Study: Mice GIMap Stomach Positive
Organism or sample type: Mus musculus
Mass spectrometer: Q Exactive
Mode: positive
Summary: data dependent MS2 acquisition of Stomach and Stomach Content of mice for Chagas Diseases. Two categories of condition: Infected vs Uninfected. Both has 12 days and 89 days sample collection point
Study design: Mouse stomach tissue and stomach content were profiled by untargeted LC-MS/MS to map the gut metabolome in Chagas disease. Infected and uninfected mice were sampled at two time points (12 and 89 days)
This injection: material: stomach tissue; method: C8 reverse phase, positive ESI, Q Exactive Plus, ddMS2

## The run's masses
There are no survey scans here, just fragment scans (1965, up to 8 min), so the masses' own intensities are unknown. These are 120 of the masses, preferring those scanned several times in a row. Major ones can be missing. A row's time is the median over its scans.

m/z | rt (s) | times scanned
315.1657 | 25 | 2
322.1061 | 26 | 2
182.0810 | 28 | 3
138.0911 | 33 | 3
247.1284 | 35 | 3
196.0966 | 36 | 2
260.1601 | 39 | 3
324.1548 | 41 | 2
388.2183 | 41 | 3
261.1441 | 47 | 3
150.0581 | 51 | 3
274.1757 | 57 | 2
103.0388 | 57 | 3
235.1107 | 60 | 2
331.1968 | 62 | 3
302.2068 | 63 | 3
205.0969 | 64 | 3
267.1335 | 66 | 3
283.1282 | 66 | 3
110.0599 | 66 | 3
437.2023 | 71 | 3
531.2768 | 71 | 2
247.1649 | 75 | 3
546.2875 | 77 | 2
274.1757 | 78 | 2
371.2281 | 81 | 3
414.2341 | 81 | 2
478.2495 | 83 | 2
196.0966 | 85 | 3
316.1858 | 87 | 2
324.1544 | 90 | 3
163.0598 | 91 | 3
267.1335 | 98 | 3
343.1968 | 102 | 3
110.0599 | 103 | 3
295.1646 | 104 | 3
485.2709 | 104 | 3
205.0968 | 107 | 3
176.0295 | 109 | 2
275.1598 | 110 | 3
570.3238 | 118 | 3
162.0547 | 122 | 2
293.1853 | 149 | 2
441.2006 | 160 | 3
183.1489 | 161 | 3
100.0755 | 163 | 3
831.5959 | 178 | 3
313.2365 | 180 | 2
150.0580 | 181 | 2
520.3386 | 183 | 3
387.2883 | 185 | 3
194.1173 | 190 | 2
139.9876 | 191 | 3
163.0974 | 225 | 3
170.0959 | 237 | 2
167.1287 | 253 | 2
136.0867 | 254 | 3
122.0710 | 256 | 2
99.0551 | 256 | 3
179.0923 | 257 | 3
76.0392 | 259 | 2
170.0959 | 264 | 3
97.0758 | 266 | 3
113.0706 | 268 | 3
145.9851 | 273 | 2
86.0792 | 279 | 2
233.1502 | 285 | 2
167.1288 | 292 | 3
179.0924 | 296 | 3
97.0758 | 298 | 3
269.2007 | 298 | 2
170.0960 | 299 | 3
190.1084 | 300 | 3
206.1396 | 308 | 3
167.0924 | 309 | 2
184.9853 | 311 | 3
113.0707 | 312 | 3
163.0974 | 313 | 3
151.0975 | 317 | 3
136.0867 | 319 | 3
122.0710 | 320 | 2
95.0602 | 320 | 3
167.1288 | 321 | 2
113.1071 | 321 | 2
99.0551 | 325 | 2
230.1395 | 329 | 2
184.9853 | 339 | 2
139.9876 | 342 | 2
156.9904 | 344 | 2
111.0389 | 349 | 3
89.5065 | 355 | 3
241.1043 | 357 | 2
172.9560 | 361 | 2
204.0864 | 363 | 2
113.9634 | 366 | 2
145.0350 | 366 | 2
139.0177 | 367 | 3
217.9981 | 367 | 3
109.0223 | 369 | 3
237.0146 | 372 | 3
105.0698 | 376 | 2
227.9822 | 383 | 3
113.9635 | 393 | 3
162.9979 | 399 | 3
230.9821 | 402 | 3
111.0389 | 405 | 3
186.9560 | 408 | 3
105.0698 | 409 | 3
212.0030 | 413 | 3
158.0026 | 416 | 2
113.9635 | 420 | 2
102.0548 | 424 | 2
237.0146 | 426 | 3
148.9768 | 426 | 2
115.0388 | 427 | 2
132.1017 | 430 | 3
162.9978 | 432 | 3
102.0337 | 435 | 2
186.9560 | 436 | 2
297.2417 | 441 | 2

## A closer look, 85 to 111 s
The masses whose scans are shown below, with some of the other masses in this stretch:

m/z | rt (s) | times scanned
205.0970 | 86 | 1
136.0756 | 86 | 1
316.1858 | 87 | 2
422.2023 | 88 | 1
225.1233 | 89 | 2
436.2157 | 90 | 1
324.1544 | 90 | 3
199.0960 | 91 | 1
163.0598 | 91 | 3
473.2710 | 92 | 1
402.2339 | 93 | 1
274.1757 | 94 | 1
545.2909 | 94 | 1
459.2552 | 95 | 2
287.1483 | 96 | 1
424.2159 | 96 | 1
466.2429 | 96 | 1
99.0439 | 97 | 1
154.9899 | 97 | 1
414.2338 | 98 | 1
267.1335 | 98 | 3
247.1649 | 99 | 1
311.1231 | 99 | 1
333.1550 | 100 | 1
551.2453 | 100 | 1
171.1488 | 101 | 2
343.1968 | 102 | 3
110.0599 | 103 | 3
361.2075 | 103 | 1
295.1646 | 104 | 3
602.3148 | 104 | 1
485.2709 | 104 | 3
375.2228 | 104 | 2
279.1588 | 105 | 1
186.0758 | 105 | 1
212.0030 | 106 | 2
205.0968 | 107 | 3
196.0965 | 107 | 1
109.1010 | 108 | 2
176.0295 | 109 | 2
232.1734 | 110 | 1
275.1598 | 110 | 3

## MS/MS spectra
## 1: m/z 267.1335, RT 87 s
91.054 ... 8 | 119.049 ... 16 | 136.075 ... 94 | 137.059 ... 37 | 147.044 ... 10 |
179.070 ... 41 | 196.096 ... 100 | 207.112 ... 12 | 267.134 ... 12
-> The ion is C13H19N2O4+. Likely class: Carboxylic acids and derivatives.
Peaks: m/z 91.054 C7H7+ (C6H12N2O4 lost); m/z 119.049 C8H7O+ (C5H12N2O3 lost); m/z 136.075 C8H10NO+ (C5H9NO3 lost); m/z 137.059 C8H9O2+ (C5H10N2O2 lost); m/z 147.044 C9H7O2+ (C4H12N2O2 lost); m/z 179.070 C10H11O3+ (C3H8N2O lost); m/z 196.096 C10H14NO3+ (C3H5NO lost); m/z 207.112 C11H15N2O2+ (C2H4O2 lost); m/z 267.134 C13H19N2O4+ (precursor)

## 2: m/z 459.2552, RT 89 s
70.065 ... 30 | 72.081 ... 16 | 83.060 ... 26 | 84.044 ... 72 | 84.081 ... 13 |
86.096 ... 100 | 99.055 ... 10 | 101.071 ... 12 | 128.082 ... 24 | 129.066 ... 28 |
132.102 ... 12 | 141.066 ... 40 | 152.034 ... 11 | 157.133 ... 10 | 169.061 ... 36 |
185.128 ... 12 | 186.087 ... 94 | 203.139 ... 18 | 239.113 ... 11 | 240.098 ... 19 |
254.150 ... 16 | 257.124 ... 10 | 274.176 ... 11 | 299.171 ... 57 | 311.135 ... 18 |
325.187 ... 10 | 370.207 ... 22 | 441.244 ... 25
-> Likely formula C19H34N6O7 ([M+H]+, ion C19H35N6O7+). Likely class: Polypeptides.
Peaks: m/z 70.065 C4H8N+; m/z 72.081 C4H10N+; m/z 83.060 C4H7N2+; m/z 84.044 C4H6NO+; m/z 84.081 C5H10N+; m/z 86.096 C5H12N+; m/z 99.055 C4H7N2O+; m/z 101.071 C4H9N2O+; m/z 128.082 C5H10N3O+; m/z 129.066 C5H9N2O2+; m/z 132.102 C6H14NO2+; m/z 141.066 C6H9N2O2+; m/z 152.034 C7H6NO3+; m/z 157.133 C8H17N2O+; m/z 169.061 C7H9N2O3+; m/z 185.128 C9H17N2O2+; m/z 186.087 C7H12N3O3+; m/z 203.139 C9H19N2O3+; m/z 239.113 C10H15N4O3+; m/z 240.098 C10H14N3O4+; m/z 254.150 C12H20N3O3+; m/z 257.124 C10H17N4O4+; m/z 274.176 C12H24N3O4+ (C7H11N3O3 lost); m/z 299.171 C13H23N4O4+ (C6H12N2O3 lost); m/z 311.135 C13H19N4O5+ (C6H16N2O2 lost); m/z 325.187 C15H25N4O4+ (C4H10N2O3 lost); m/z 370.207 C16H28N5O5+ (C3H7NO2 lost); m/z 441.244 C19H33N6O6+ (H2O lost)
Ranked candidates for C19H34N6O7 [M+H]+: CC(C)CC(NC(=O)C(CC(N)=O)NC(=O)C(C)N)C(=O)NC(C)C(=O)NC(C)C(=O)O (in silico): 0.16; other: 0.84

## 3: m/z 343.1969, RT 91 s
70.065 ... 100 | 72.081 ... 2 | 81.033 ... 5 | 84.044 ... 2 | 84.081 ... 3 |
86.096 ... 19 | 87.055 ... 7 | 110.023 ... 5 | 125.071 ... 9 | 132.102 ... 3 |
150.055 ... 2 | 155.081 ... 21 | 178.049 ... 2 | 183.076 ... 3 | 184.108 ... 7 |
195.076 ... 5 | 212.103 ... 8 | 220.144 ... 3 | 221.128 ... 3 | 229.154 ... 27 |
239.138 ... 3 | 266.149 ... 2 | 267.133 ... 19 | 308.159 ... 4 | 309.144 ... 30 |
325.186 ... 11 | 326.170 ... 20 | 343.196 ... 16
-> Likely formula C15H26N4O5 ([M+H]+, ion C15H27N4O5+). Likely class: Carboxylic acids and derivatives.
Peaks: m/z 70.065 C4H8N+; m/z 81.033 C5H5O+; m/z 86.096 C5H12N+; m/z 87.055 C3H7N2O+; m/z 110.023 C5H4NO2+; m/z 125.071 C6H9N2O+; m/z 155.081 C7H11N2O2+ (C8H16N2O3 lost); m/z 184.108 C8H14N3O2+ (C7H13NO3 lost); m/z 195.076 C9H11N2O3+ (C6H16N2O2 lost); m/z 212.103 C9H14N3O3+ (C6H13NO2 lost); m/z 229.154 C11H21N2O3+ (C4H6N2O2 lost); m/z 267.133 C13H19N2O4+ (C2H8N2O lost); m/z 325.186 C15H25N4O4+ (H2O lost); m/z 326.170 C15H24N3O5+ (NH3 lost); m/z 343.196 C15H27N4O5+ (precursor)
Ranked candidates for C15H26N4O5 [M+H]+: Asn-Ile-Pro, CCC(C)C(NC(=O)C(N)CC(N)=O)C(=O)N1CCCC1C(=O)O: 0.12; Asn-Leu-Pro, CC(C)CC(NC(=O)C(N)CC(N)=O)C(=O)N1CCCC1C(=O)O: 0.05; other: 0.83

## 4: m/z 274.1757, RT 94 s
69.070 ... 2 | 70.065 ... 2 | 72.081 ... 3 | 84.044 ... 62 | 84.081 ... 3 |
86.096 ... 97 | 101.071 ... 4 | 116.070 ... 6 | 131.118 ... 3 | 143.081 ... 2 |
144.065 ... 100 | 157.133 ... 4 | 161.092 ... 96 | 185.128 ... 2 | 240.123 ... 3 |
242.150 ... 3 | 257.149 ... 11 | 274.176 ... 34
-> Likely formula C12H23N3O4 ([M+H]+, ion C12H24N3O4+). Likely class: Carboxylic acids and derivatives.
Peaks: m/z 84.044 C4H6NO+ (C8H18N2O3 lost); m/z 86.096 C5H12N+ (C7H12N2O4 lost); m/z 116.070 C5H10NO2+ (C7H14N2O2 lost); m/z 144.065 C6H10NO3+ (C6H14N2O lost); m/z 161.092 C6H13N2O3+ (C6H11NO lost); m/z 257.149 C12H21N2O4+ (NH3 lost); m/z 274.176 C12H24N3O4+ (precursor)
Ranked candidates for C12H23N3O4 [M+H]+: COC(=O)C(CCC(N)=O)NC(=O)C(N)CC(C)C (in silico): 0.13; CCC(C)C(N)C(=O)NC(CCC(N)=O)C(=O)OC (in silico): 0.05; other: 0.82

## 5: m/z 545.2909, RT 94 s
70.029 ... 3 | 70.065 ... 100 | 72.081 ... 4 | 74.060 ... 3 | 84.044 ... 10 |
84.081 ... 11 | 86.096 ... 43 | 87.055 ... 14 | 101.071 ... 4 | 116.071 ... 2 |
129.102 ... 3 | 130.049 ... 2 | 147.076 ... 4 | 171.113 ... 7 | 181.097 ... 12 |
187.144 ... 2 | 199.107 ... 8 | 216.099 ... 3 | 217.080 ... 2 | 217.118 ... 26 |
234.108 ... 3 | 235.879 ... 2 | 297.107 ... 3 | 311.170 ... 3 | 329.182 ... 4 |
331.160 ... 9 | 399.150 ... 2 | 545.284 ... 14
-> Likely formula C23H40N6O9 ([M+H]+, ion C23H41N6O9+). Likely class: Polypeptides.
Peaks: m/z 70.065 C4H8N+; m/z 72.081 C4H10N+; m/z 84.044 C4H6NO+; m/z 84.081 C5H10N+; m/z 86.096 C5H12N+; m/z 87.055 C3H7N2O+; m/z 101.071 C4H9N2O+; m/z 171.113 C8H15N2O2+; m/z 181.097 C9H13N2O2+; m/z 199.107 C9H15N2O3+; m/z 217.118 C9H17N2O4+; m/z 331.160 C13H23N4O6+

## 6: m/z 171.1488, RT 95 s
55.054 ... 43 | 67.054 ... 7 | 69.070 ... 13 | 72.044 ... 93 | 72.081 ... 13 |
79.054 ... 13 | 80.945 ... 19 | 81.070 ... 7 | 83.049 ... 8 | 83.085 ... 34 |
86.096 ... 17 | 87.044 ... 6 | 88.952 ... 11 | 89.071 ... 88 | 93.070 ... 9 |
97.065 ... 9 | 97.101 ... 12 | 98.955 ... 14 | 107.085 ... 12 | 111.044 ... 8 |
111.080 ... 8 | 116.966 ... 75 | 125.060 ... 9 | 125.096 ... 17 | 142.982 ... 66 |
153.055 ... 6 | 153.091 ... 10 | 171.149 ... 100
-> Likely formula C9H18N2O ([M+H]+, ion C9H19N2O+).
Peaks: m/z 55.054 C4H7+ (C5H12N2O lost); m/z 67.054 C5H7+ (C4H12N2O lost); m/z 69.070 C5H9+ (C4H10N2O lost); m/z 72.044 C3H6NO+ (C6H13N lost); m/z 72.081 C4H10N+ (C5H9NO lost); m/z 79.054 C6H7+; m/z 81.070 C6H9+ (C3H10N2O lost); m/z 83.049 C5H7O+ (C4H12N2 lost); m/z 83.085 C6H11+ (C3H8N2O lost); m/z 86.096 C5H12N+ (C4H7NO lost); m/z 89.071 C3H9N2O+ (C6H10 lost); m/z 93.070 C7H9+; m/z 97.065 C6H9O+ (C3H10N2 lost); m/z 97.101 C7H13+ (C2H6N2O lost); m/z 107.085 C8H11+; m/z 111.080 C7H11O+ (C2H8N2 lost); m/z 125.096 C8H13O+ (CH6N2 lost); m/z 171.149 C9H19N2O+ (precursor)
Ranked candidates for C9H18N2O [M+H]+: 3-Cyclohexyl-1,1-dimethylurea, CN(C)C(=O)NC1CCCCC1: 0.16; other: 0.84

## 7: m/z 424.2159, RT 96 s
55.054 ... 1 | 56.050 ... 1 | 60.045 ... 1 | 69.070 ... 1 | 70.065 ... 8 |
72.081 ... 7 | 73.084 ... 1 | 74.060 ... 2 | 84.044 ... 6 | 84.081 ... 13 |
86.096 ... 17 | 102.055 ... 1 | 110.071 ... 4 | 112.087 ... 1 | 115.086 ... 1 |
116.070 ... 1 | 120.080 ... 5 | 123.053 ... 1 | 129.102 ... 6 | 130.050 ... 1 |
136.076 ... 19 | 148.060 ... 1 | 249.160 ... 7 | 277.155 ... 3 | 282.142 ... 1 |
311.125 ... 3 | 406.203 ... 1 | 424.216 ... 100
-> Likely formula C17H31N5O6 ([M+Na]+, ion C17H31N5NaO6+). Likely class: Polypeptides. This ion alone may not settle the call.
Peaks: m/z 56.050 C3H6N+; m/z 60.045 C2H6NO+; m/z 69.070 C5H9+; m/z 70.065 C4H8N+; m/z 72.081 C4H10N+; m/z 74.060 C3H8NO+; m/z 84.044 C4H6NO+; m/z 84.081 C5H10N+; m/z 86.096 C5H12N+; m/z 102.055 C4H8NO2+; m/z 110.071 C5H8N3+; m/z 112.087 C5H10N3+; m/z 115.086 C5H11N2O+; m/z 120.080 C8H10N+; m/z 123.053 C4H8N2NaO+; m/z 129.102 C6H13N2O+; m/z 136.076 C8H10NO+; m/z 249.160 C14H21N2O2+ (C3H10N3NaO4 lost); m/z 277.155 C15H21N2O3+; m/z 282.142 C11H21N3NaO4+ (C6H10N2O2 lost); m/z 424.216 C17H31N5NaO6+ (precursor)

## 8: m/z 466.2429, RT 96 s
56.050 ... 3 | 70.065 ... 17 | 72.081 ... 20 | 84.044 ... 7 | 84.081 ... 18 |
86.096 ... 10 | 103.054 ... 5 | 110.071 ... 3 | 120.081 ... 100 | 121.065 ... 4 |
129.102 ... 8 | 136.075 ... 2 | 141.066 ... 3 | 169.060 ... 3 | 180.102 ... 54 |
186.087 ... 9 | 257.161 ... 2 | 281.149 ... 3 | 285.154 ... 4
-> Small ions: 129.102 C6H13N2O+, 120.081 C8H10N+, 86.096 C5H12N+, 84.081 C5H10N+, 84.044 C4H6NO+, 72.081 C4H10N+, 70.065 C4H8N+. Often a marker: 120.081 (phenylalanine immonium), 84.081 (lysine or pipecolate immonium), 70.065 (proline immonium); isomers are possible.

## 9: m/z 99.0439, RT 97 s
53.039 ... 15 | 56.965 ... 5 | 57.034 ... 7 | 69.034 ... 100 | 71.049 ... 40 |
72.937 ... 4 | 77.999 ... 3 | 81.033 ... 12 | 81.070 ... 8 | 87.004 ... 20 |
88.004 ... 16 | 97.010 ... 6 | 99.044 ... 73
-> Ion formula probably C5H7O2+.
Peaks: m/z 53.039 C4H5+ (CH2O2 lost); m/z 57.034 C3H5O+ (C2H2O lost); m/z 69.034 C4H5O+ (CH2O lost); m/z 71.049 C4H7O+ (CO lost); m/z 81.033 C5H5O+ (H2O lost); m/z 99.044 C5H7O2+ (precursor)
Ranked candidates: 4-methylfuran-3-one, CC1=COCC1=O as [M+H]+: 0.06; Levulinic acid, CC(=O)CCC(=O)O as [M+H-H2O]+: 0.04; other: 0.90

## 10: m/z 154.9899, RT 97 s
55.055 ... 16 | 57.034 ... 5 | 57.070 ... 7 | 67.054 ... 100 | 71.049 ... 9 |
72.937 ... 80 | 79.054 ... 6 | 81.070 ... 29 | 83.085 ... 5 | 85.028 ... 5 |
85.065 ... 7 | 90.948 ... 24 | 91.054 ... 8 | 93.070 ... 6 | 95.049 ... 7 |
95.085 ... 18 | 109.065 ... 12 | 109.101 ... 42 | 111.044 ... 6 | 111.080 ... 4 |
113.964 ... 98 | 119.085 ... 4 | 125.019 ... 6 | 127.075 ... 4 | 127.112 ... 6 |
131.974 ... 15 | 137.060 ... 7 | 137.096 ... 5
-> Probably not a sample metabolite as such: iron adduct ion, FeC4H7N2O+.

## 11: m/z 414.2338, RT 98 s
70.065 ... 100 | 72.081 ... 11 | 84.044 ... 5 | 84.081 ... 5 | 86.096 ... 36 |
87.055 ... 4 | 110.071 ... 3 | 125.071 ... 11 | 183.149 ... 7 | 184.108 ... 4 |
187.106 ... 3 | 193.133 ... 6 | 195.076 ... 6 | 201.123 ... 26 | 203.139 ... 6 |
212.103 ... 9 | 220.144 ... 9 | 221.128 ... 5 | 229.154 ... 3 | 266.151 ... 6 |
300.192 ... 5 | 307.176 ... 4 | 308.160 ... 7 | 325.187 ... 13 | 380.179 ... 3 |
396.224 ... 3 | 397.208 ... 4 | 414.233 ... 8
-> Likely formula C18H31N5O6 ([M+H]+, ion C18H32N5O6+). Likely class: Polypeptides.
Peaks: m/z 70.065 C4H8N+; m/z 72.081 C4H10N+; m/z 84.044 C4H6NO+; m/z 84.081 C5H10N+; m/z 86.096 C5H12N+; m/z 125.071 C6H9N2O+; m/z 183.149 C10H19N2O+; m/z 184.108 C8H14N3O2+; m/z 193.133 C11H17N2O+; m/z 195.076 C9H11N2O3+; m/z 201.123 C9H17N2O3+; m/z 203.139 C9H19N2O3+; m/z 212.103 C9H14N3O3+; m/z 220.144 C12H18N3O+ (C6H14N2O5 lost); m/z 221.128 C12H17N2O2+ (C6H15N3O4 lost); m/z 300.192 C14H26N3O4+ (C4H6N2O2 lost); m/z 307.176 C15H23N4O3+ (C3H9NO3 lost); m/z 308.160 C15H22N3O4+ (C3H10N2O2 lost); m/z 325.187 C15H25N4O4+ (C3H7NO2 lost); m/z 414.233 C18H32N5O6+ (precursor)
Ranked candidates for C18H31N5O6 [M+H]+: CCC(C)C(NC(=O)C1CCCN1C(=O)C(N)CC(N)=O)C(=O)NC(C)C(=O)O (in silico): 0.08; CC(C)CC(NC(=O)C1CCCN1C(=O)C(N)CC(N)=O)C(=O)NC(C)C(=O)O (in silico): 0.07; other: 0.85

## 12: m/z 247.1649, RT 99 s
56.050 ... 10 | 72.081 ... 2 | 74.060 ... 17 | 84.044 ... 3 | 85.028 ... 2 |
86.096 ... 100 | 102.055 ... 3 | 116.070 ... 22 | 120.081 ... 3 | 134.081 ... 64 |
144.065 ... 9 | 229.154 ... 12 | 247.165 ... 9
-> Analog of Leu-Glu (CC(C)CC(N)C(=O)NC(CCC(=O)O)C(=O)O); mass difference -13.9793, +H2 -O. 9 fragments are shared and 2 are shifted. Ion C11H23N2O4+, neutral C11H22N2O4. The scaffold is a hypothesis.
Peaks: m/z 72.081 C4H10N+ (C7H13NO4 lost); m/z 84.044 C4H6NO+ (C7H17NO3 lost); m/z 85.028 C4H5O2+ (C7H18N2O2 lost); m/z 86.096 C5H12N+ (C6H11NO4 lost); m/z 102.055 C4H8NO2+ (C7H15NO2 lost); m/z 116.070 C5H10NO2+ (C6H13NO2 lost); m/z 134.081 C5H12NO3+ (C6H11NO lost); m/z 229.154 C11H21N2O3+ (H2O lost); m/z 247.165 C11H23N2O4+ (precursor)

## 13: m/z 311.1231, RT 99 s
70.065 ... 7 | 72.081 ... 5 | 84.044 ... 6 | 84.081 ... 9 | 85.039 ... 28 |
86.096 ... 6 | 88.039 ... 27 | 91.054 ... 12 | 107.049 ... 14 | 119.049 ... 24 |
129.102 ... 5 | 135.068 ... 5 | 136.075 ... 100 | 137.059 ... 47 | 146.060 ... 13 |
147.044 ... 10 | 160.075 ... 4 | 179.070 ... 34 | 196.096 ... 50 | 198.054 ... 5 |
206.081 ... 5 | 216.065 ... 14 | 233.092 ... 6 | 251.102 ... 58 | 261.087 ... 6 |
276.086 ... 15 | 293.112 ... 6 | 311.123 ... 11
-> The ion is C14H19N2O6+. Likely class: Carboxylic acids and derivatives.
Peaks: m/z 70.065 C4H8N+; m/z 72.081 C4H10N+; m/z 84.044 C4H6NO+; m/z 84.081 C5H10N+; m/z 85.039 C3H5N2O+; m/z 86.096 C5H12N+; m/z 88.039 C3H6NO2+; m/z 91.054 C7H7+; m/z 107.049 C7H7O+; m/z 119.049 C8H7O+ (C6H12N2O5 lost); m/z 129.102 C6H13N2O+ (C8H6O5 lost); m/z 136.075 C8H10NO+ (C6H9NO5 lost); m/z 137.059 C8H9O2+ (C6H10N2O4 lost); m/z 146.060 C9H8NO+ (C5H11NO5 lost); m/z 147.044 C9H7O2+ (C5H12N2O4 lost); m/z 160.075 C10H10NO+ (C4H9NO5 lost); m/z 179.070 C10H11O3+ (C4H8N2O3 lost); m/z 196.096 C10H14NO3+ (C4H5NO3 lost); m/z 198.054 C12H8NO2+; m/z 206.081 C11H12NO3+ (C3H7NO3 lost); m/z 216.065 C12H10NO3+; m/z 233.092 C12H13N2O3+ (C2H6O3 lost); m/z 251.102 C12H15N2O4+ (C2H4O2 lost); m/z 261.087 C13H13N2O4+; m/z 276.086 C14H14NO5+ (H2O + NH3 lost); m/z 293.112 C14H17N2O5+ (H2O lost); m/z 311.123 C14H19N2O6+ (precursor)

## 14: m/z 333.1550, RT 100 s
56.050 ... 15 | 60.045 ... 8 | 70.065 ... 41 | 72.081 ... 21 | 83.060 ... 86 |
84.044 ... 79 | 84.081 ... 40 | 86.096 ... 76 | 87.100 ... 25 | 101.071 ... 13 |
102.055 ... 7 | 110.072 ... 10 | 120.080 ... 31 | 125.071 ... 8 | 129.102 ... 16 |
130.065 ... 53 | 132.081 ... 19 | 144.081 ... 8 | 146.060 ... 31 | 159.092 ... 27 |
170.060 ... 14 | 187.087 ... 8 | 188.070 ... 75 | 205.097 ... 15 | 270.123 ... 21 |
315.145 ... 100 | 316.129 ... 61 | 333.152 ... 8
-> [M+H]+ of C16H20N4O4; a weak lead is Glutaminyl-tryptophan, NC(=O)CCC(N)C(=O)NC(Cc1c[nH]c2ccccc12)C(=O)O or something close to it. Likely class: Carboxylic acids and derivatives.
Peaks: m/z 56.050 C3H6N+; m/z 60.045 C2H6NO+; m/z 70.065 C4H8N+; m/z 72.081 C4H10N+; m/z 83.060 C4H7N2+; m/z 84.044 C4H6NO+; m/z 84.081 C5H10N+; m/z 86.096 C5H12N+; m/z 101.071 C4H9N2O+; m/z 102.055 C4H8NO2+; m/z 110.072 C5H8N3+; m/z 120.080 C8H10N+; m/z 125.071 C6H9N2O+; m/z 129.102 C6H13N2O+; m/z 130.065 C9H8N+; m/z 132.081 C9H10N+; m/z 144.081 C10H10N+ (C6H11N3O4 lost); m/z 146.060 C9H8NO+ (C7H13N3O3 lost); m/z 159.092 C10H11N2+ (C6H10N2O4 lost); m/z 170.060 C11H8NO+ (C5H13N3O3 lost); m/z 187.087 C11H11N2O+ (C5H10N2O3 lost); m/z 188.070 C11H10NO2+ (C5H11N3O2 lost); m/z 205.097 C11H13N2O2+ (C5H8N2O2 lost); m/z 270.123 C15H16N3O2+ (CH5NO2 lost); m/z 315.145 C16H19N4O3+ (H2O lost); m/z 316.129 C16H18N3O4+ (NH3 lost); m/z 333.152 C16H21N4O4+ (precursor)

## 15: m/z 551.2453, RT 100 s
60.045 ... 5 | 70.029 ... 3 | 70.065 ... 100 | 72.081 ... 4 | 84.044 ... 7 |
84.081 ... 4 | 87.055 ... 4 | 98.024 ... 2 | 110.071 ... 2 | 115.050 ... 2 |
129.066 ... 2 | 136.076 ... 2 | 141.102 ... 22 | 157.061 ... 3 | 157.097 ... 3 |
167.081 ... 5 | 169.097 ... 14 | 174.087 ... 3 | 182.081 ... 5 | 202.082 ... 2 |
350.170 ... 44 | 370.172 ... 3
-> Likely formula C24H34N6O9 ([M+H]+, ion C24H35N6O9+). Likely class: Polypeptides.
Peaks: m/z 60.045 C2H6NO+; m/z 70.065 C4H8N+; m/z 72.081 C4H10N+; m/z 84.044 C4H6NO+; m/z 84.081 C5H10N+; m/z 87.055 C3H7N2O+; m/z 141.102 C7H13N2O+; m/z 167.081 C8H11N2O2+; m/z 169.097 C8H13N2O2+; m/z 182.081 C9H12NO3+; m/z 350.170 C17H24N3O5+

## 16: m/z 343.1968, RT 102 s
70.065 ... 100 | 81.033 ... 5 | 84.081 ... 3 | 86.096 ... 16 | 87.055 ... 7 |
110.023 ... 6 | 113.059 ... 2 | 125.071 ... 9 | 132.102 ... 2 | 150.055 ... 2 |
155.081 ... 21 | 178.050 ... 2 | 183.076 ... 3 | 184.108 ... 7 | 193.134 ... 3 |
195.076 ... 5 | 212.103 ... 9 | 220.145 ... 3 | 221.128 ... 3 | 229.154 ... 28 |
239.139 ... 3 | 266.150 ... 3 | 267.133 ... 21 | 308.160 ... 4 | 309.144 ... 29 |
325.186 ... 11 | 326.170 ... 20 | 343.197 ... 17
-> Likely formula C15H26N4O5 ([M+H]+, ion C15H27N4O5+). Likely class: Carboxylic acids and derivatives.
Peaks: m/z 70.065 C4H8N+; m/z 81.033 C5H5O+; m/z 86.096 C5H12N+; m/z 87.055 C3H7N2O+; m/z 110.023 C5H4NO2+; m/z 125.071 C6H9N2O+; m/z 155.081 C7H11N2O2+ (C8H16N2O3 lost); m/z 184.108 C8H14N3O2+ (C7H13NO3 lost); m/z 195.076 C9H11N2O3+ (C6H16N2O2 lost); m/z 212.103 C9H14N3O3+ (C6H13NO2 lost); m/z 229.154 C11H21N2O3+ (C4H6N2O2 lost); m/z 267.133 C13H19N2O4+ (C2H8N2O lost); m/z 325.186 C15H25N4O4+ (H2O lost); m/z 326.170 C15H24N3O5+ (NH3 lost); m/z 343.197 C15H27N4O5+ (precursor)
Ranked candidates for C15H26N4O5 [M+H]+: Asn-Ile-Pro, CCC(C)C(NC(=O)C(N)CC(N)=O)C(=O)N1CCCC1C(=O)O: 0.12; Asn-Leu-Pro, CC(C)CC(NC(=O)C(N)CC(N)=O)C(=O)N1CCCC1C(=O)O: 0.05; other: 0.83

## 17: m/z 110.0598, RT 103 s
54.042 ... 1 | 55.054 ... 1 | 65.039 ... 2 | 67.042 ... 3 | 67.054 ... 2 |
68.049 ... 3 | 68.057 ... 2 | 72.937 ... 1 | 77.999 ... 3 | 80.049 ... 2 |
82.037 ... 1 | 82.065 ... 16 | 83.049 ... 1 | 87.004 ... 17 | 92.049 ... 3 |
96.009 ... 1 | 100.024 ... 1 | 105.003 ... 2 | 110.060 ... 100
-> Ion formula probably C6H8NO+. Possibly formed in the source.
Peaks: m/z 55.054 C4H7+ (C2HNO lost); m/z 65.039 C5H5+ (CH3NO lost); m/z 67.054 C5H7+ (HNCO lost); m/z 68.049 C4H6N+ (C2H2O lost); m/z 80.049 C5H6N+ (CH2O lost); m/z 82.065 C5H8N+ (CO lost); m/z 92.049 C6H6N+ (H2O lost); m/z 110.060 C6H8NO+ (precursor)

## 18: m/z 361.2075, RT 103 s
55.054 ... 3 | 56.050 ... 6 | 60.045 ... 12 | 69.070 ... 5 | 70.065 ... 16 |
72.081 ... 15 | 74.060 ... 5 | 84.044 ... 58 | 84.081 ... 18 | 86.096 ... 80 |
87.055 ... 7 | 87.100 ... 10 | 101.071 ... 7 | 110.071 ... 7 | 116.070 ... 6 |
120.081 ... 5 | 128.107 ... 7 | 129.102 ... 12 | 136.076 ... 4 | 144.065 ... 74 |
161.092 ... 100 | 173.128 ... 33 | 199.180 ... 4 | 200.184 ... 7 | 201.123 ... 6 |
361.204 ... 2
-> Likely formula C15H28N4O6 ([M+H]+, ion C15H29N4O6+). This scan alone may not settle the call.
Peaks: m/z 56.050 C3H6N+; m/z 60.045 C2H6NO+; m/z 69.070 C5H9+; m/z 70.065 C4H8N+; m/z 72.081 C4H10N+; m/z 74.060 C3H8NO+; m/z 84.044 C4H6NO+; m/z 84.081 C5H10N+; m/z 86.096 C5H12N+; m/z 87.055 C3H7N2O+; m/z 101.071 C4H9N2O+; m/z 110.071 C5H8N3+; m/z 116.070 C5H10NO2+; m/z 120.081 C8H10N+; m/z 128.107 C7H14NO+; m/z 129.102 C6H13N2O+; m/z 136.076 C8H10NO+; m/z 144.065 C6H10NO3+; m/z 161.092 C6H13N2O3+; m/z 173.128 C8H17N2O2+ (C7H12N2O4 lost); m/z 201.123 C9H17N2O3+ (C6H12N2O3 lost); m/z 361.204 C15H29N4O6+ (precursor)
Ranked candidates for C15H28N4O6 [M+H]+: Thr-Gln-Leu, CC(C)CC(NC(=O)C(CCC(N)=O)NC(=O)C(N)C(C)O)C(=O)O: 0.15; Thr-Gln-Ile, CCC(C)C(NC(=O)C(CCC(N)=O)NC(=O)C(N)C(C)O)C(=O)O: 0.08; other: 0.77

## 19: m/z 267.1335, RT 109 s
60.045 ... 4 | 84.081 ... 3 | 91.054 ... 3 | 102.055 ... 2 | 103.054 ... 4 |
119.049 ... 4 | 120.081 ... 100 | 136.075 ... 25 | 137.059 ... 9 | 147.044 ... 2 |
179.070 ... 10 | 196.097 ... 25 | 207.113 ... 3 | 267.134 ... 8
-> The ion is C13H19N2O4+. Likely class: Carboxylic acids and derivatives.
Peaks: m/z 60.045 C2H6NO+; m/z 119.049 C8H7O+ (C5H12N2O3 lost); m/z 120.081 C8H10N+ (C5H9NO4 lost); m/z 136.075 C8H10NO+ (C5H9NO3 lost); m/z 137.059 C8H9O2+ (C5H10N2O2 lost); m/z 179.070 C10H11O3+ (C3H8N2O lost); m/z 196.097 C10H14NO3+ (C3H5NO lost); m/z 267.134 C13H19N2O4+ (precursor)

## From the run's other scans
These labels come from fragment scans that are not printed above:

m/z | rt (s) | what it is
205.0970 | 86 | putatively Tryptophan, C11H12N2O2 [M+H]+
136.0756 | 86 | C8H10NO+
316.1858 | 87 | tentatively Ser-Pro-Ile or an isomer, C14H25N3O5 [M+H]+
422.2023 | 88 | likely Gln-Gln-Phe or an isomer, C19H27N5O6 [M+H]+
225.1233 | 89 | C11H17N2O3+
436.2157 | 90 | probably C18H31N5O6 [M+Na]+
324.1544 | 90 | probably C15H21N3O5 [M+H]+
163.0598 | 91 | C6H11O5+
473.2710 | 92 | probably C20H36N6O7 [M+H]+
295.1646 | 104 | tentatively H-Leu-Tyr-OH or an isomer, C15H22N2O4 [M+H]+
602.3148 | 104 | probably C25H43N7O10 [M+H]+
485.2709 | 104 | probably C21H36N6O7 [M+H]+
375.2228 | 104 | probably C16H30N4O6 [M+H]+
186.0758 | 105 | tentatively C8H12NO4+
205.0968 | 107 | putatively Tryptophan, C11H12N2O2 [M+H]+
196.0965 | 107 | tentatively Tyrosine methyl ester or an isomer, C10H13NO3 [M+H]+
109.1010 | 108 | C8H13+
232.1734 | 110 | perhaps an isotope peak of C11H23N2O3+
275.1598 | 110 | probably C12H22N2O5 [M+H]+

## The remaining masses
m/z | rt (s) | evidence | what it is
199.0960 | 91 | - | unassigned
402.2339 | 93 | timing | probably [M+H]+ of the molecule that gives 424.2159 (C17H31N5O6)
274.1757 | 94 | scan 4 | probably C12H23N3O4 [M+H]+
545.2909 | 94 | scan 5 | probably C23H40N6O9 [M+H]+
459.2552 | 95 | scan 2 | probably C19H34N6O7 [M+H]+
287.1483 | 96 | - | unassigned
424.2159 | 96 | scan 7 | probably C17H31N5O6 [M+Na]+
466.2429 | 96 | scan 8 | unassigned
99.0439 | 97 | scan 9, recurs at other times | tentatively C5H7O2+ (perhaps background, or a peak's tail)
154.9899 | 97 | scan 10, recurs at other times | probably an iron adduct ion (perhaps background, or a peak's tail)
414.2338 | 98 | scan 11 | probably C18H31N5O6 [M+H]+
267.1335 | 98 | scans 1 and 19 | C13H19N2O4+
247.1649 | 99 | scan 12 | C11H23N2O4+
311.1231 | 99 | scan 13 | C14H19N2O6+
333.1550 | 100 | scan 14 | tentatively Glutaminyl-tryptophan or an isomer, C16H20N4O4 [M+H]+
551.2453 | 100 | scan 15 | probably C24H34N6O9 [M+H]+
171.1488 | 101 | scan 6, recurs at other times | probably C9H18N2O [M+H]+ (perhaps background, or a peak's tail)
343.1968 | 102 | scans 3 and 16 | probably C15H26N4O5 [M+H]+
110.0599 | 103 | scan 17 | tentatively C6H8NO+
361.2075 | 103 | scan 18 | probably C15H28N4O6 [M+H]+
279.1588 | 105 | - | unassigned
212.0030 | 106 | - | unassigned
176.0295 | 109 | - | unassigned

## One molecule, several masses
- At 96 s, 2 masses probably come from one molecule, C17H31N5O6: 424.2159 [M+Na]+ and 402.2339 [M+H]+.